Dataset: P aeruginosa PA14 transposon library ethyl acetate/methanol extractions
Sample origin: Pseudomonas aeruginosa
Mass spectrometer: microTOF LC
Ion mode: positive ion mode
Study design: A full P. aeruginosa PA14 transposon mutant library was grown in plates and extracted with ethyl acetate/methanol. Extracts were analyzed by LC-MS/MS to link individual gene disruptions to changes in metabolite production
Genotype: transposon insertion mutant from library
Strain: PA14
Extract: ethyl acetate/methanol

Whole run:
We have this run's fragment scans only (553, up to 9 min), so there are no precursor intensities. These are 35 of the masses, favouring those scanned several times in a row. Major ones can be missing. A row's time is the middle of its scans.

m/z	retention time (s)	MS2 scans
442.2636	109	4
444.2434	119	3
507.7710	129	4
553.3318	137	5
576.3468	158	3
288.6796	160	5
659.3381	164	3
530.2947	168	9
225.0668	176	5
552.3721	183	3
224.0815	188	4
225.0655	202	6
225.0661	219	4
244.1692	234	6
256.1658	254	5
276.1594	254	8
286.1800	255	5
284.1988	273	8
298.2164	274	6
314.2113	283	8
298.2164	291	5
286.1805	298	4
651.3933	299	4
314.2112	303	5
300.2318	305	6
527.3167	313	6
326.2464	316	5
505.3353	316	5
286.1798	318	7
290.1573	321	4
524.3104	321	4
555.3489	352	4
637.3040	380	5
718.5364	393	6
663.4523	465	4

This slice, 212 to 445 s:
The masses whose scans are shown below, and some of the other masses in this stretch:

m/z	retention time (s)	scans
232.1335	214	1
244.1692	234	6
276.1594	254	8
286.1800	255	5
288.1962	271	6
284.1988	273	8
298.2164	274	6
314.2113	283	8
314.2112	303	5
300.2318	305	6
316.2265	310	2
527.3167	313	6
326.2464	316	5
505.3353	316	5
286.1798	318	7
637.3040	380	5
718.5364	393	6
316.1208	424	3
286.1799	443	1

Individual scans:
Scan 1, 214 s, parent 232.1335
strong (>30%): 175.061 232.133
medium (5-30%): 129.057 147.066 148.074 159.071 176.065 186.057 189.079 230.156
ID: Ion C14H18NO2+, likely [M+H]+ of C14H17NO2; structure open. (p = 0.96). Class: Quinolines and derivatives.
Annotated peaks:
148.074: C9H10NO+ (C5H8O lost)
232.133: C14H18NO2+ precursor
Candidates for C14H17NO2 [M+H]+, with the chance of each:
0.09 8-methoxy-2-(2-methylpropyl)-1H-quinolin-4-one, COc1cccc2c(=O)cc(CC(C)C)[nH]c12
0.07 2-butyl-6-methoxy-1H-quinolin-4-one, CCCCc1cc(=O)c2cc(OC)ccc2[nH]1
0.06 3-hydroxy-2-pentyl-1H-quinolin-4-one, CCCCCc1nc2ccccc2c(O)c1O (in silico)
0.05 6-methoxy-2-(2-methylpropyl)-1H-quinolin-4-one, COc1ccc2[nH]c(CC(C)C)cc(=O)c2c1
0.73 not listed

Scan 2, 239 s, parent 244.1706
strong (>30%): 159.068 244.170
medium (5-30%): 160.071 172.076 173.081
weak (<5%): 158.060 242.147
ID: [M+H]+ of C16H21NO: HHQ, CCCCCCCc1cc(=O)c2ccccc2[nH]1. (p = 0.99). Class: Quinolines and derivatives.
Annotated peaks:
172.076: C11H10NO+ from *CCc1cc(=O)c2ccccc2[nH]1
244.170: C16H22NO+ precursor
Candidates for C16H21NO [M+H]+, with the chance of each:
0.99 HHQ, CCCCCCCc1cc(=O)c2ccccc2[nH]1
0.01 not listed

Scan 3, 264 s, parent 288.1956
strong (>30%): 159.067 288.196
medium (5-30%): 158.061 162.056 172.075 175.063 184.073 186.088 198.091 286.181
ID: The ion is C18H26NO2+. (p = 1.00). Class: Quinolines and derivatives.
Annotated peaks:
158.061: C10H8NO+
162.056: C9H8NO2+
172.075: C11H10NO+
288.196: C18H26NO2+ precursor

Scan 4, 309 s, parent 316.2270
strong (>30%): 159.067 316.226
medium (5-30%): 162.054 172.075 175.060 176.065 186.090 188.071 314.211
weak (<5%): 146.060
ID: Ion C20H30NO2+, likely [M+H]+ of C20H29NO2; structure open. (p = 0.95). Class: Quinolines and derivatives.
Annotated peaks:
146.060: C9H8NO+
162.054: C9H8NO2+
172.075: C11H10NO+
186.090: C12H12NO+
188.071: C11H10NO2+
316.226: C20H30NO2+ precursor
Candidates for C20H29NO2 [M+H]+, with the chance of each:
0.50 1-hydroxy-2-undecylquinolin-4-one, CCCCCCCCCCCc1cc(=O)c2ccccc2n1O
0.07 3-hydroxy-2-undecyl-1H-quinolin-4-one, CCCCCCCCCCCc1[nH]c2ccccc2c(=O)c1O
0.04 2-decyl-1-hydroxy-3-methylquinolin-4-one, CCCCCCCCCCc1c(C)c(=O)c2ccccc2n1O
0.39 not listed

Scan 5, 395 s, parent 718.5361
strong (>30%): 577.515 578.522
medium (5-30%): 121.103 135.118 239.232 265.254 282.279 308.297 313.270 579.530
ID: Ion C39H77NO8P+, likely [M+H]+ of C39H76NO8P; structure open. (p = 0.92). Class: Glycerophospholipids.
Annotated peaks:
121.103: C9H13+
135.118: C10H15+
265.254: C18H33O+
282.279: C18H36NO+
308.297: C20H38NO+
578.522: C33H73NO4P+

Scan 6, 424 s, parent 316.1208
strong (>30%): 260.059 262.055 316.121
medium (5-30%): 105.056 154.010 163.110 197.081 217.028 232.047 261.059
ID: [M+H]+ of C17H18ClN3O: Bumetrizole, Cc1cc(-n2nc3ccc(Cl)cc3n2)c(O)c(C(C)(C)C)c1. (p = 1.00). Class: Azoles.
Annotated peaks:
260.059: C13H11ClN3O+ from *c1cc(C)cc(-n2nc3ccc(Cl)cc3n2)c1O
316.121: C17H19ClN3O+ precursor
Candidates for C17H18ClN3O [M+H]+, with the chance of each:
1.00 Bumetrizole, Cc1cc(-n2nc3ccc(Cl)cc3n2)c(O)c(C(C)(C)C)c1
0.00 not listed

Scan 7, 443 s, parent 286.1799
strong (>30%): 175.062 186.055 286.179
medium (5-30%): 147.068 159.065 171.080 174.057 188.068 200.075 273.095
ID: Ion C18H24NO2+, likely [M+H]+ of C18H23NO2; structure open. (p = 0.93). Class: Quinolines and derivatives.
Annotated peaks:
171.080: C12H11O+
174.057: C10H8NO2+
186.055: C11H8NO2+
286.179: C18H24NO2+ precursor

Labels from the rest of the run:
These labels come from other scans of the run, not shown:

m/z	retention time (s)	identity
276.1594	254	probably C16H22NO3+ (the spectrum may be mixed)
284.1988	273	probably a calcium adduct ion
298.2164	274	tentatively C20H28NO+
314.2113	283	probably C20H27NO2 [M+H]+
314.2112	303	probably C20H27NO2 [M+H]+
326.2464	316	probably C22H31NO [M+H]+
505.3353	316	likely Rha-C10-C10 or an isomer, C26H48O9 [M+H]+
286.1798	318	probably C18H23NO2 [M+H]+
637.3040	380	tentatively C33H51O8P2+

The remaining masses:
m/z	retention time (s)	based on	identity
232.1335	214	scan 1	probably C14H17NO2 [M+H]+
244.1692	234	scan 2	HHQ, C16H21NO [M+H]+
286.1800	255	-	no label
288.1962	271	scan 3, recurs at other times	C18H26NO2+ (perhaps background, or a peak's tail)
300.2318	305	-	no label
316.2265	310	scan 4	probably C20H29NO2 [M+H]+
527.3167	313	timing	probably [M+Na]+ of the molecule that gives 505.3353 (likely Rha-C10-C10 or an isomer)
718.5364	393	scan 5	probably C39H76NO8P [M+H]+
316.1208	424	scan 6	Bumetrizole, C17H18ClN3O [M+H]+, usually a lab contaminant
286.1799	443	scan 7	probably C18H23NO2 [M+H]+

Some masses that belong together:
- At 316 s, 2 masses probably come from one molecule, likely Rha-C10-C10 or an isomer (C26H48O9): 505.3353 [M+H]+ and 527.3167 [M+Na]+.